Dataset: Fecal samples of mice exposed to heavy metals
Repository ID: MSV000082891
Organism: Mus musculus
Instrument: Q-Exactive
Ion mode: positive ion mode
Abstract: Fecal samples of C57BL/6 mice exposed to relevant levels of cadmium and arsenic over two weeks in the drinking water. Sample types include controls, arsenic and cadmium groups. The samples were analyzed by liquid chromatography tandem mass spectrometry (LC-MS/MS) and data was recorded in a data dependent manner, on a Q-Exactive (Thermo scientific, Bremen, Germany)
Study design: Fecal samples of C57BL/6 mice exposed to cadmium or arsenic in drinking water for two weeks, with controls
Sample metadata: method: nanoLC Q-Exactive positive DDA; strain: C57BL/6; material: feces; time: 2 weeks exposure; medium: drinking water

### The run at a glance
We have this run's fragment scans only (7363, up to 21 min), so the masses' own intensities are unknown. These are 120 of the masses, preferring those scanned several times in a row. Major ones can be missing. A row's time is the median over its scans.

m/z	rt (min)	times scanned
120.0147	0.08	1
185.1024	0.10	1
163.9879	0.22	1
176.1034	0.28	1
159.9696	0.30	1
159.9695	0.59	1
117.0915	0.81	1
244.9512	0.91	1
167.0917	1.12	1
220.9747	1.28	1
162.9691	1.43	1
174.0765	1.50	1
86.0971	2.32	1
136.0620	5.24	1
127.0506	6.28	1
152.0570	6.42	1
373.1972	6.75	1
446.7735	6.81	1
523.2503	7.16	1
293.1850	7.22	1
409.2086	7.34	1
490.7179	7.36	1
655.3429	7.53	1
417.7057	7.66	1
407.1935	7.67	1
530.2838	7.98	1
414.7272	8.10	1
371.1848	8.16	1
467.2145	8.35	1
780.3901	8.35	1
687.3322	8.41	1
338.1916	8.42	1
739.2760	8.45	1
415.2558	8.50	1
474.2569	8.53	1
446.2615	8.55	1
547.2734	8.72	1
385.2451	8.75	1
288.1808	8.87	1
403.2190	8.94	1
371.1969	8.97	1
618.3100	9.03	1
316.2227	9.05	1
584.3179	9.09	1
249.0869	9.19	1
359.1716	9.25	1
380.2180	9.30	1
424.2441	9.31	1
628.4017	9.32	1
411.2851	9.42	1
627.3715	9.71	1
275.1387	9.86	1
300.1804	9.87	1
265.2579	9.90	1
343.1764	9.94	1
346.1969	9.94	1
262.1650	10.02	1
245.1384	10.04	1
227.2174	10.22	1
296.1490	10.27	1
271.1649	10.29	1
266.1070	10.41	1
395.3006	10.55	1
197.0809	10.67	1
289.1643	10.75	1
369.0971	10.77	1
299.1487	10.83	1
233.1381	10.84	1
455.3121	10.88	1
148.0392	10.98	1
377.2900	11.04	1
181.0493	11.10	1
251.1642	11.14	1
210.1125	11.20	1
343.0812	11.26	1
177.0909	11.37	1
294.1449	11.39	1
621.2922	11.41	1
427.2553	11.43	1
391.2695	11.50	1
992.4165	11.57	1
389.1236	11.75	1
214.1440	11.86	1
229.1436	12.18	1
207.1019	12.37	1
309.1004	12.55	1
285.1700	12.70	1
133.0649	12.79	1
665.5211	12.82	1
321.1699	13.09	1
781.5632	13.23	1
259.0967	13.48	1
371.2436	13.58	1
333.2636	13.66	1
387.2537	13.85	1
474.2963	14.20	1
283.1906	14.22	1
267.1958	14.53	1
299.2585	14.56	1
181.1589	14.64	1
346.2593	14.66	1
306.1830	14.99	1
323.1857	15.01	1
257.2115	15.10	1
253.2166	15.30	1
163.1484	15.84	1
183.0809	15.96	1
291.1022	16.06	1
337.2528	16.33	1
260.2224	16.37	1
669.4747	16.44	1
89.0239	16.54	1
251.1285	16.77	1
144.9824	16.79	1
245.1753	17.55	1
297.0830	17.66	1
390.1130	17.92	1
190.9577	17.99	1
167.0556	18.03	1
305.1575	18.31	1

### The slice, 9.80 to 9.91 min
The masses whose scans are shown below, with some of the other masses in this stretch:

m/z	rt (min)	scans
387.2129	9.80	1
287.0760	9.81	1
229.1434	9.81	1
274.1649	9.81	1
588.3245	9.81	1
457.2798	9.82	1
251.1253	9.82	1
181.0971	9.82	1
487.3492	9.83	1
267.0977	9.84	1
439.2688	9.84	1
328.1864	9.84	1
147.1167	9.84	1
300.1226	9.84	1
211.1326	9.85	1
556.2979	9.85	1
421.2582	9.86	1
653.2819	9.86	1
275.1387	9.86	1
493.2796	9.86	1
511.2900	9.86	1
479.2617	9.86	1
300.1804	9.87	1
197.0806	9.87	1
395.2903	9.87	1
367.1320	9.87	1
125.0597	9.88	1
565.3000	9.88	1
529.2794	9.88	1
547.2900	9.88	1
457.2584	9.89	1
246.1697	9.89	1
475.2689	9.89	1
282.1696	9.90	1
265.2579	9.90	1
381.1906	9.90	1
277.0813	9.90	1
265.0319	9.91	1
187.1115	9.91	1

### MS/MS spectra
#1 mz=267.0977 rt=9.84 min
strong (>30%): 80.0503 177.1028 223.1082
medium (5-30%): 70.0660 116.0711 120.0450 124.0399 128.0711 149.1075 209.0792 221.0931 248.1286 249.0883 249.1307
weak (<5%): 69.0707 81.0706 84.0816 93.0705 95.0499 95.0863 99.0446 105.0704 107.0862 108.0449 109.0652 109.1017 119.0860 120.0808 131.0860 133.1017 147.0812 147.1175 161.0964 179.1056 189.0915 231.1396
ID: C12H15N2O5+; most likely C12H14N2O5 as [M+H]+. No structure assigned. (p = 0.84).
Fragment ions:
  249.0883: C12H13N2O4+ loss of H2O
  223.1082: C11H15N2O3+ loss of CO2
  221.0931: C11H13N2O3+ loss of CH2O2
  177.1028: C10H13N2O+ loss of C2H2O4
  161.0964: C11H13O+
  149.1075: C9H13N2+
  133.1017: C10H13+
  128.0711: C6H10NO2+
  124.0399: C6H6NO2+
  120.0450: C7H6NO+
  119.0860: C9H11+
  116.0711: C5H10NO2+
  109.0652: C7H9O+
  108.0449: C6H6NO+
  107.0862: C8H11+
  95.0499: C6H7O+
  93.0705: C7H9+
  81.0706: C6H9+
  80.0503: C5H6N+
  70.0660: C4H8N+
Structure candidates for C12H14N2O5 [M+H]+, most likely first:
  O=C(O)c1cccn1CC(=O)N1CCCC1C(=O)O (in silico), p=0.09
  O=C(O)c1ccn(CC(=O)N2CCCC2C(=O)O)c1 (in silico), p=0.07
  other, p=0.84

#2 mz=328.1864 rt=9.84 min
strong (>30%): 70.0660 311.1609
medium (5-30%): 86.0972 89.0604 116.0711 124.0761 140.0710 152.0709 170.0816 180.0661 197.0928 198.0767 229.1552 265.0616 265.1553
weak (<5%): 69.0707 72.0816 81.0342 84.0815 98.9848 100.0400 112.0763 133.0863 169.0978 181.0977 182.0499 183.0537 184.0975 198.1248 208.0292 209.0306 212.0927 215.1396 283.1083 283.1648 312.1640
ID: Composition C15H26N3O5+; not identified further. (p = 0.92).
Fragment ions:
  311.1609: C15H23N2O5+ loss of NH3
  265.1553: C14H21N2O3+ loss of CH5NO2
  229.1552: C11H21N2O3+ loss of C4H5NO2
  198.0767: C9H12NO4+
  197.0928: C9H13N2O3+
  181.0977: C9H13N2O2+
  180.0661: C9H10NO3+
  170.0816: C8H12NO3+
  152.0709: C8H10NO2+
  140.0710: C7H10NO2+
  124.0761: C7H10NO+
  116.0711: C5H10NO2+
  112.0763: C6H10NO+
  100.0400: C4H6NO2+
  89.0604: C4H9O2+
  86.0972: C5H12N+
  72.0816: C4H10N+
  70.0660: C4H8N+

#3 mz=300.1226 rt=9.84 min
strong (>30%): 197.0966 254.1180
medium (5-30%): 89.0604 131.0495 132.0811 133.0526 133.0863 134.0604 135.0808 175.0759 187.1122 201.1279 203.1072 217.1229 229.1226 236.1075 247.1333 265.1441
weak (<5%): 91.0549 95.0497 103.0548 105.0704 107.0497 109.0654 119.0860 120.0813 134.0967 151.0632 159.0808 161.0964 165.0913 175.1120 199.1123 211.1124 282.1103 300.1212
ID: C17H18NO4+; most likely C17H17NO4 as [M+H]+. No structure assigned. (p = 0.85).
Fragment ions:
  300.1212: C17H18NO4+ precursor
  254.1180: C16H16NO2+ loss of CH2O2
  236.1075: C16H14NO+ loss of CH2O2 + H2O
  229.1226: C15H17O2+ loss of C2HNO2
  217.1229: C14H17O2+ loss of C3HNO2
  203.1072: C13H15O2+ loss of C4H3NO2
  201.1279: C14H17O+ loss of C3HNO3
  197.0966: C14H13O+
  187.1122: C13H15O+
  175.0759: C11H11O2+
  165.0913: C10H13O2+
  161.0964: C11H13O+
  135.0808: C9H11O+
  134.0604: C8H8NO+
  132.0811: C9H10N+
  131.0495: C9H7O+
  107.0497: C7H7O+
Structure candidates for C17H17NO4 [M+H]+, most likely first:
  N-(phenoxyacetyl)phenylalanine, O=C(COc1ccccc1)NC(Cc1ccccc1)C(=O)O, p=0.11
  O=C(CNC(Cc1ccccc1)C(=O)O)c1ccc(O)cc1 (in silico), p=0.05
  O=C(O)C(Cc1ccccc1)N=CCc1cc(O)ccc1O, p=0.03
  other, p=0.81

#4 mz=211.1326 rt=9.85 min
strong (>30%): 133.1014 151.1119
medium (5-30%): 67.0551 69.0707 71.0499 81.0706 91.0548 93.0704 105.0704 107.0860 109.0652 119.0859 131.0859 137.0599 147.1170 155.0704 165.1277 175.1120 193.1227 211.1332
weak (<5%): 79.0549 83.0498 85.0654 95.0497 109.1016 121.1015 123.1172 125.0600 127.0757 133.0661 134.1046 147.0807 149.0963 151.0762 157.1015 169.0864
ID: [M+H]+, C12H18O3, C1CC(=O)C(CC=CCC)C1CC(=O)O, Jasmonic acid [level 2]. Class: Lipids and lipid-like molecules / Fatty Acyls.
Fragment ions:
  211.1332: C12H19O3+ precursor
  193.1227: C12H17O2+ loss of H2O
  175.1120: C12H15O+ loss of 2 H2O
  169.0864: C9H13O3+ loss of C3H6
  165.1277: C11H17O+ loss of CH2O2
  157.1015: C12H13+ loss of 3 H2O
  155.0704: C8H11O3+ loss of C4H8
  151.1119: C10H15O+ loss of C2H4O2
  151.0762: C9H11O2+ loss of C3H8O
  149.0963: C10H13O+ loss of C2H6O2
  147.1170: C11H15+ loss of CH2O2 + H2O
  137.0599: C8H9O2+ loss of C4H10O
  133.1014: C10H13+ loss of C2H6O3
  131.0859: C10H11+
  127.0757: C7H11O2+ loss of C5H8O
  125.0600: C7H9O2+ loss of C5H10O
  123.1172: C9H15+ loss of C3H4O3
  121.1015: C9H13+ loss of C3H6O3
  119.0859: C9H11+ loss of C3H8O3
  109.1016: C8H13+
  109.0652: C7H9O+
  107.0860: C8H11+
  105.0704: C8H9+
  95.0497: C6H7O+
  93.0704: C7H9+
  91.0548: C7H7+
  85.0654: C5H9O+
  83.0498: C5H7O+
  81.0706: C6H9+
  79.0549: C6H7+
  71.0499: C4H7O+
  69.0707: C5H9+
  67.0551: C5H7+

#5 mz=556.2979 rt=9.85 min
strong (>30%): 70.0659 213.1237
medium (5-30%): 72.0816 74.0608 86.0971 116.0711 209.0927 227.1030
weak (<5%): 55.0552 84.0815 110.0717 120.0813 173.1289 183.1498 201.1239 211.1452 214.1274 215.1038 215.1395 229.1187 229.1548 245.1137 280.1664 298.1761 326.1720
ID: C25H42N5O9+; most likely C25H41N5O9 as [M+H]+. No structure assigned. (p = 0.98). Likely class: Polypeptides.
Fragment ions:
  227.1030: C10H15N2O4+
  213.1237: C10H17N2O3+
  209.0927: C10H13N2O3+
  116.0711: C5H10NO2+
  86.0971: C5H12N+
  74.0608: C3H8NO+
  72.0816: C4H10N+
  70.0659: C4H8N+
Structure candidates for C25H41N5O9 [M+H]+, most likely first:
  CC(=O)NC(C(=O)NC(C(=O)NC(C(=O)N1CCCC1C(=O)N1CCCC1C(=O)O)C(C)C)C(C)O)C(C)O (in silico), p=0.20
  other, p=0.80

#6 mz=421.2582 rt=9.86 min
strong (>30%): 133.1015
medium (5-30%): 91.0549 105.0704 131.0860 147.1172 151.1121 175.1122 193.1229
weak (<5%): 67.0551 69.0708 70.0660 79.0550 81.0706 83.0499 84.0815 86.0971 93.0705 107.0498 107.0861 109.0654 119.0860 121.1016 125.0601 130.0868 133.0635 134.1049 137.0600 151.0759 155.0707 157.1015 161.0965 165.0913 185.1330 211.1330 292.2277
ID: Tentative composition C24H37O6+. (p = 0.76).
Fragment ions:
  193.1229: C12H17O2+
  175.1122: C12H15O+
  151.1121: C10H15O+
  147.1172: C11H15+
  133.1015: C10H13+
  131.0860: C10H11+
  125.0601: C7H9O2+
  105.0704: C8H9+
  91.0549: C7H7+

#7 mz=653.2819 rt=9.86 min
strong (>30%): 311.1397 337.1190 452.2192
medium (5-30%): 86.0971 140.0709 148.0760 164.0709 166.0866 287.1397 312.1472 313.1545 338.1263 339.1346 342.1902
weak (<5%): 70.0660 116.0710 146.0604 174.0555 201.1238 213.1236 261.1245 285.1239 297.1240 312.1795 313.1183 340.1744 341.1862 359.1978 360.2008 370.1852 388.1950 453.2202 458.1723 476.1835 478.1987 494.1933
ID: Ion C36H40F3N2O6+; neutral C36H39F3N2O6, RDBE 17; structure open.
Fragment ions:
  452.2192: C31H28F2N+
  311.1397: C18H19N2O3+
  287.1397: C16H19N2O3+
  166.0866: C9H12NO2+
  164.0709: C9H10NO2+
  148.0760: C9H10NO+
  140.0709: C7H10NO2+
  86.0971: C5H12N+

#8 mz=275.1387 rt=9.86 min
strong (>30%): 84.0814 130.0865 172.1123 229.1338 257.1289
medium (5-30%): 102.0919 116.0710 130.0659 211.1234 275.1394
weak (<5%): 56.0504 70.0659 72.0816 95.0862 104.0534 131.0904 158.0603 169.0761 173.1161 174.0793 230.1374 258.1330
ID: C15H19N2O3+; most likely C15H18N2O3 as [M+H]+. No structure assigned. (p = 0.99).
Fragment ions:
  275.1394: C15H19N2O3+ precursor
  257.1289: C15H17N2O2+ loss of H2O
  229.1338: C14H17N2O+ loss of CH2O2
  211.1234: C14H15N2+ loss of CH2O2 + H2O
  172.1123: C12H14N+
  130.0865: C6H12NO2+
  130.0659: C9H8N+
  116.0710: C5H10NO2+
  102.0919: C5H12NO+
  84.0814: C5H10N+
Structure candidates for C15H18N2O3 [M+H]+, most likely first:
  CC(C)C(NCC(=O)c1c[nH]c2ccccc12)C(=O)O (in silico), p=0.12
  other, p=0.88

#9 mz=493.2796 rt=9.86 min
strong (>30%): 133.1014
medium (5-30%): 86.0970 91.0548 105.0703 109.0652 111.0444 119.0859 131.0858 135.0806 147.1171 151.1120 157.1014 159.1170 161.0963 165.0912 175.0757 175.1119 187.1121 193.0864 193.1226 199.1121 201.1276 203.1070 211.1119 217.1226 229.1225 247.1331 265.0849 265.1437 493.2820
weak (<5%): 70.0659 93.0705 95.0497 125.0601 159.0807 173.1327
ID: Tentative composition C27H41O8+. (p = 0.81).
Fragment ions:
  493.2820: C27H41O8+ precursor
  265.1437: C15H21O4+
  247.1331: C15H19O3+
  229.1225: C15H17O2+
  217.1226: C14H17O2+
  211.1119: C15H15O+
  203.1070: C13H15O2+
  201.1276: C14H17O+
  199.1121: C14H15O+
  193.1226: C12H17O2+
  193.0864: C11H13O3+
  187.1121: C13H15O+
  175.1119: C12H15O+
  175.0757: C11H11O2+
  173.1327: C13H17+
  165.0912: C10H13O2+
  161.0963: C11H13O+
  159.1170: C12H15+
  159.0807: C11H11O+
  157.1014: C12H13+
  151.1120: C10H15O+
  147.1171: C11H15+
  135.0806: C9H11O+
  133.1014: C10H13+
  131.0858: C10H11+
  125.0601: C7H9O2+
  119.0859: C9H11+
  111.0444: C6H7O2+
  109.0652: C7H9O+
  105.0703: C8H9+
  95.0497: C6H7O+
  93.0705: C7H9+
  91.0548: C7H7+

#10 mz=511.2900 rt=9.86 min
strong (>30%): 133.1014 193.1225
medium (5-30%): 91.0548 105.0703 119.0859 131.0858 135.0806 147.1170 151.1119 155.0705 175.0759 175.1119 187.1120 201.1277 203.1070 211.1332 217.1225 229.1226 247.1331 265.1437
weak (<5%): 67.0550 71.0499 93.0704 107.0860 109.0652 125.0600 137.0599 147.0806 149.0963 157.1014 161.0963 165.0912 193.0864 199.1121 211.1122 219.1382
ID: Tentative composition C27H43O9+. (p = 0.56).
Fragment ions:
  265.1437: C15H21O4+
  247.1331: C15H19O3+
  229.1226: C15H17O2+
  217.1225: C14H17O2+
  211.1332: C12H19O3+
  211.1122: C15H15O+
  203.1070: C13H15O2+
  201.1277: C14H17O+
  193.1225: C12H17O2+
  187.1120: C13H15O+
  175.1119: C12H15O+
  175.0759: C11H11O2+
  165.0912: C10H13O2+
  161.0963: C11H13O+
  155.0705: C8H11O3+
  151.1119: C10H15O+
  147.1170: C11H15+
  135.0806: C9H11O+
  133.1014: C10H13+
  131.0858: C10H11+
  125.0600: C7H9O2+
  119.0859: C9H11+
  105.0703: C8H9+
  91.0548: C7H7+
  71.0499: C4H7O+

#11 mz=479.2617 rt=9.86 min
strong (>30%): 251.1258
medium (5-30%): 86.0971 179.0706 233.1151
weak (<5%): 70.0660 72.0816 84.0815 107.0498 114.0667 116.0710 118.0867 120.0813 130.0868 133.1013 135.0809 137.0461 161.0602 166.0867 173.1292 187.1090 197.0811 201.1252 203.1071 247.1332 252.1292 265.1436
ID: Tentative composition C24H40NaO8+. Another ion of the same compound would help confirm this. (p = 0.78).
Fragment ions:
  251.1258: C12H20NaO4+
  233.1151: C12H18NaO3+
  179.0706: C10H11O3+

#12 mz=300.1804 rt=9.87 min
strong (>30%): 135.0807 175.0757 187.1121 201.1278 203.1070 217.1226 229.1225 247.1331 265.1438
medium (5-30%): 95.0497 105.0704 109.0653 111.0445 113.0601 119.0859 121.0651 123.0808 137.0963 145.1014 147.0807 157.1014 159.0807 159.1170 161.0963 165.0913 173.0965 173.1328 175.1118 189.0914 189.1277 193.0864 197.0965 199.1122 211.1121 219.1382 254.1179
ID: C15H26NO5+; most likely C15H22O5 as [M+NH4]+. No structure assigned. (p = 0.99).
Fragment ions:
  265.1438: C15H21O4+ loss of H2O + NH3
  247.1331: C15H19O3+ loss of 2 H2O + NH3
  229.1225: C15H17O2+
  219.1382: C14H19O2+
  217.1226: C14H17O2+
  211.1121: C15H15O+
  203.1070: C13H15O2+
  201.1278: C14H17O+
  199.1122: C14H15O+
  197.0965: C14H13O+
  189.1277: C13H17O+
  189.0914: C12H13O2+
  187.1121: C13H15O+
  175.1118: C12H15O+
  173.1328: C13H17+
  173.0965: C12H13O+
  165.0913: C10H13O2+
  161.0963: C11H13O+
  159.1170: C12H15+
  159.0807: C11H11O+
  157.1014: C12H13+
  147.0807: C10H11O+
  145.1014: C11H13+
  137.0963: C9H13O+
  135.0807: C9H11O+
  123.0808: C8H11O+
  121.0651: C8H9O+
  119.0859: C9H11+
  113.0601: C6H9O2+
  111.0445: C6H7O2+
  109.0653: C7H9O+
  105.0704: C8H9+
  95.0497: C6H7O+

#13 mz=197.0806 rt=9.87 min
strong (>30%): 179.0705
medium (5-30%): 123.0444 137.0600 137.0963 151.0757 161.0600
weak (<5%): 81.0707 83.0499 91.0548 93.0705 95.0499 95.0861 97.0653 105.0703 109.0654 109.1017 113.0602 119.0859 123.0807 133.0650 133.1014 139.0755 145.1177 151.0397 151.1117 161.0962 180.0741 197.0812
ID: C10H13O4+; most likely C10H12O4 as [M+H]+. No structure assigned. (p = 0.97).
Fragment ions:
  197.0812: C10H13O4+ precursor
  179.0705: C10H11O3+ loss of H2O
  161.0600: C10H9O2+ loss of 2 H2O
  151.0757: C9H11O2+ loss of CH2O2
  137.0600: C8H9O2+ loss of C2H4O2
  123.0444: C7H7O2+ loss of C3H6O2
  113.0602: C6H9O2+ loss of C4H4O2

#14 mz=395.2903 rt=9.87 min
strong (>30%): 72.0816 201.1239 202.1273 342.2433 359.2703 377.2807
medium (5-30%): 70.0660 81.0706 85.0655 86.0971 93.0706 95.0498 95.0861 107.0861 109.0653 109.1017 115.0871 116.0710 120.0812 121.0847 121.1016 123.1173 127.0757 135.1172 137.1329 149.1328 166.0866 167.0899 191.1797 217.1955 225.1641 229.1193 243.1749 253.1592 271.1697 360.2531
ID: C22H39N2O4+; most likely C22H38N2O4 as [M+H]+. No structure assigned. (p = 0.91).
Fragment ions:
  377.2807: C22H37N2O3+ loss of H2O
  359.2703: C22H35N2O2+ loss of 2 H2O
  342.2433: C22H32NO2+ loss of 2 H2O + NH3
  229.1193: C10H17N2O4+
  217.1955: C16H25+
  201.1239: C9H17N2O3+
  191.1797: C14H23+
  166.0866: C9H12NO2+
  149.1328: C11H17+
  137.1329: C10H17+
  135.1172: C10H15+
  127.0757: C7H11O2+
  123.1173: C9H15+
  121.1016: C9H13+
  120.0812: C8H10N+
  116.0710: C5H10NO2+
  115.0871: C5H11N2O+
  109.1017: C8H13+
  109.0653: C7H9O+
  107.0861: C8H11+
  95.0861: C7H11+
  95.0498: C6H7O+
  93.0706: C7H9+
  86.0971: C5H12N+
  85.0655: C5H9O+
  81.0706: C6H9+
  72.0816: C4H10N+
  70.0660: C4H8N+

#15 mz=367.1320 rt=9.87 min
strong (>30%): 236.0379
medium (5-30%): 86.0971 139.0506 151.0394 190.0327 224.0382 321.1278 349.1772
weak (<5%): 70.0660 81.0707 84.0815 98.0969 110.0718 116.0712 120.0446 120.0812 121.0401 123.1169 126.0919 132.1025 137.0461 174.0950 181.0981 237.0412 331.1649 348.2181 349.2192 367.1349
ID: Precursor loses CH2O2 to 321.1278. Ranked ion formulas (unconfirmed): C17H23N2O5S+ 0.62. The first would be C17H22N2O5S as [M+H]+. Under C17H23N2O5S+: fragments: 321.1278 C16H21N2O3S+, 236.0379 C11H10NO3S+, 224.0382 C10H10NO3S+, 190.0327 C10H8NOS+, 151.0394 C8H7O3+, 139.0506 C6H7N2O2+, 86.0971 C5H12N+.

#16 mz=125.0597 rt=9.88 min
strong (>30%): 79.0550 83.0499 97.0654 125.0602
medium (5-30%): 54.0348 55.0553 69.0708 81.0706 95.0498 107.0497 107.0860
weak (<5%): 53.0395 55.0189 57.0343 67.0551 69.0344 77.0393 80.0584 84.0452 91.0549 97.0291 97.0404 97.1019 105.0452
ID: Composition C7H9O2+; not identified further. (p = 1.00).
Fragment ions:
  125.0602: C7H9O2+ precursor
  107.0497: C7H7O+ loss of H2O
  97.0654: C6H9O+ loss of CO
  97.0291: C5H5O2+ loss of C2H4
  95.0498: C6H7O+ loss of CH2O
  83.0499: C5H7O+ loss of C2H2O
  81.0706: C6H9+ loss of CO2
  79.0550: C6H7+ loss of CH2O2
  69.0708: C5H9+ loss of C2O2
  69.0344: C4H5O+ loss of C3H4O
  55.0553: C4H7+ loss of C3H2O2

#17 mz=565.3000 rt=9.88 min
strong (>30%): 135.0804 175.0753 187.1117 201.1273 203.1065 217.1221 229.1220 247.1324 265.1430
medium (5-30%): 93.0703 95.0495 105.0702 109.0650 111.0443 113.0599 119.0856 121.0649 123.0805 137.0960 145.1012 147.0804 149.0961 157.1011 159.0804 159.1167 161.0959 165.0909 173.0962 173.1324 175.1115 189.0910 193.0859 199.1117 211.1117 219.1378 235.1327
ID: Elutes with scan 12, and together they fit one molecule, C15H22O5, as [M+NH4]+ there and [2M+H]+ here. The ion is then C30H45O10+.
Fragment ions:
  211.1117: C15H15O+
  201.1273: C14H17O+
  199.1117: C14H15O+
  193.0859: C11H13O3+
  189.0910: C12H13O2+
  187.1117: C13H15O+
  175.0753: C11H11O2+
  173.1324: C13H17+
  173.0962: C12H13O+
  165.0909: C10H13O2+
  161.0959: C11H13O+
  159.1167: C12H15+
  159.0804: C11H11O+
  157.1011: C12H13+
  149.0961: C10H13O+
  147.0804: C10H11O+
  145.1012: C11H13+
  137.0960: C9H13O+
  135.0804: C9H11O+
  123.0805: C8H11O+
  121.0649: C8H9O+
  119.0856: C9H11+
  113.0599: C6H9O2+
  111.0443: C6H7O2+
  109.0650: C7H9O+
  105.0702: C8H9+
  95.0495: C6H7O+
  93.0703: C7H9+

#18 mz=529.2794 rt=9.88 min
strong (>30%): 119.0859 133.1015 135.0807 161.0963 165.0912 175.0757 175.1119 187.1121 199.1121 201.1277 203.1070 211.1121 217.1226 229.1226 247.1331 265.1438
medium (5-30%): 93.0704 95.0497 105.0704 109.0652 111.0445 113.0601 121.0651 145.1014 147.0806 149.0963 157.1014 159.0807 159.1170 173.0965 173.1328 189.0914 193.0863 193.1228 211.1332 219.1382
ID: Tentative composition C30H41O8+. (p = 0.63).
Fragment ions:
  265.1438: C15H21O4+
  247.1331: C15H19O3+
  229.1226: C15H17O2+
  219.1382: C14H19O2+
  217.1226: C14H17O2+
  211.1332: C12H19O3+
  211.1121: C15H15O+
  203.1070: C13H15O2+
  201.1277: C14H17O+
  199.1121: C14H15O+
  193.1228: C12H17O2+
  193.0863: C11H13O3+
  189.0914: C12H13O2+
  187.1121: C13H15O+
  175.1119: C12H15O+
  175.0757: C11H11O2+
  173.1328: C13H17+
  173.0965: C12H13O+
  165.0912: C10H13O2+
  161.0963: C11H13O+
  159.1170: C12H15+
  159.0807: C11H11O+
  157.1014: C12H13+
  149.0963: C10H13O+
  147.0806: C10H11O+
  145.1014: C11H13+
  135.0807: C9H11O+
  133.1015: C10H13+
  121.0651: C8H9O+
  119.0859: C9H11+
  113.0601: C6H9O2+
  111.0445: C6H7O2+
  109.0652: C7H9O+
  105.0704: C8H9+
  95.0497: C6H7O+
  93.0704: C7H9+

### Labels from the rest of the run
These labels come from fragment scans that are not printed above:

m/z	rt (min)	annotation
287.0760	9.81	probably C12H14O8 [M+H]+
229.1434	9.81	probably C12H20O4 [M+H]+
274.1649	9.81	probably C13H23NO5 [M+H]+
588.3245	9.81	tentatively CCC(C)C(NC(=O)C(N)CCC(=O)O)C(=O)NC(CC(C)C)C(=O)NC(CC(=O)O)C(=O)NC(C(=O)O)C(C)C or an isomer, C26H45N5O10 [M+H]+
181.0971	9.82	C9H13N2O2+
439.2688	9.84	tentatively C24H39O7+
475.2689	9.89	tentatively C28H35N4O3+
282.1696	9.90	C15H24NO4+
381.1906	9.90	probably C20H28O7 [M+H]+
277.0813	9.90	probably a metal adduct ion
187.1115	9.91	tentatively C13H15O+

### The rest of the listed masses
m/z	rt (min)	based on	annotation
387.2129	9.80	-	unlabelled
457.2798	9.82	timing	probably [2M+H]+ of the molecule that gives 229.1434 (C12H20O4)
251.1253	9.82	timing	probably [M+Na]+ of the molecule that gives 229.1434 (C12H20O4)
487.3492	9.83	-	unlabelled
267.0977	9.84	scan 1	probably C12H14N2O5 [M+H]+
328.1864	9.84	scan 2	C15H26N3O5+
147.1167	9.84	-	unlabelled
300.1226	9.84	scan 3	probably C17H17NO4 [M+H]+
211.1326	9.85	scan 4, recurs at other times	putatively Jasmonic acid, C12H18O3 [M+H]+ (perhaps background, or a peak's tail)
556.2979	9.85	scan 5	probably C25H41N5O9 [M+H]+
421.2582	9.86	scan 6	tentatively C24H37O6+
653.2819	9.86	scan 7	C36H40F3N2O6+
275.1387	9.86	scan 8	probably C15H18N2O3 [M+H]+
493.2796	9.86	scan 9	tentatively C27H41O8+
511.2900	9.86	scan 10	tentatively C27H43O9+
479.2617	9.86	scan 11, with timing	probably [2M+Na]+ of the molecule that gives 229.1434 (C12H20O4)
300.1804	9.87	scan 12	probably C15H22O5 [M+NH4]+
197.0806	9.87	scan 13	probably C10H12O4 [M+H]+
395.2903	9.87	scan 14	probably C22H38N2O4 [M+H]+
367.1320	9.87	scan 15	unlabelled
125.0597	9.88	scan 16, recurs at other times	C7H9O2+ (perhaps background, or a peak's tail)
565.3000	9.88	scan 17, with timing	probably [2M+H]+ of the molecule that gives 300.1804 (C15H22O5)
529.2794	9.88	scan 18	tentatively C30H41O8+
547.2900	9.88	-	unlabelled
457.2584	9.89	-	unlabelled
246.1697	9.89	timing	probably [M+NH4]+ of the molecule that gives 229.1434 (C12H20O4)
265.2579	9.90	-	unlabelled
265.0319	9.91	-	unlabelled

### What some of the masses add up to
- At 9.81 min, 5 masses probably come from one molecule, C12H20O4: 229.1434 [M+H]+, 251.1253 [M+Na]+, 246.1697 [M+NH4]+, 457.2798 [2M+H]+ and 479.2617 [2M+Na]+.
- At 9.87 min, 2 masses probably come from one molecule, C15H22O5: 300.1804 [M+NH4]+ and 565.3000 [2M+H]+.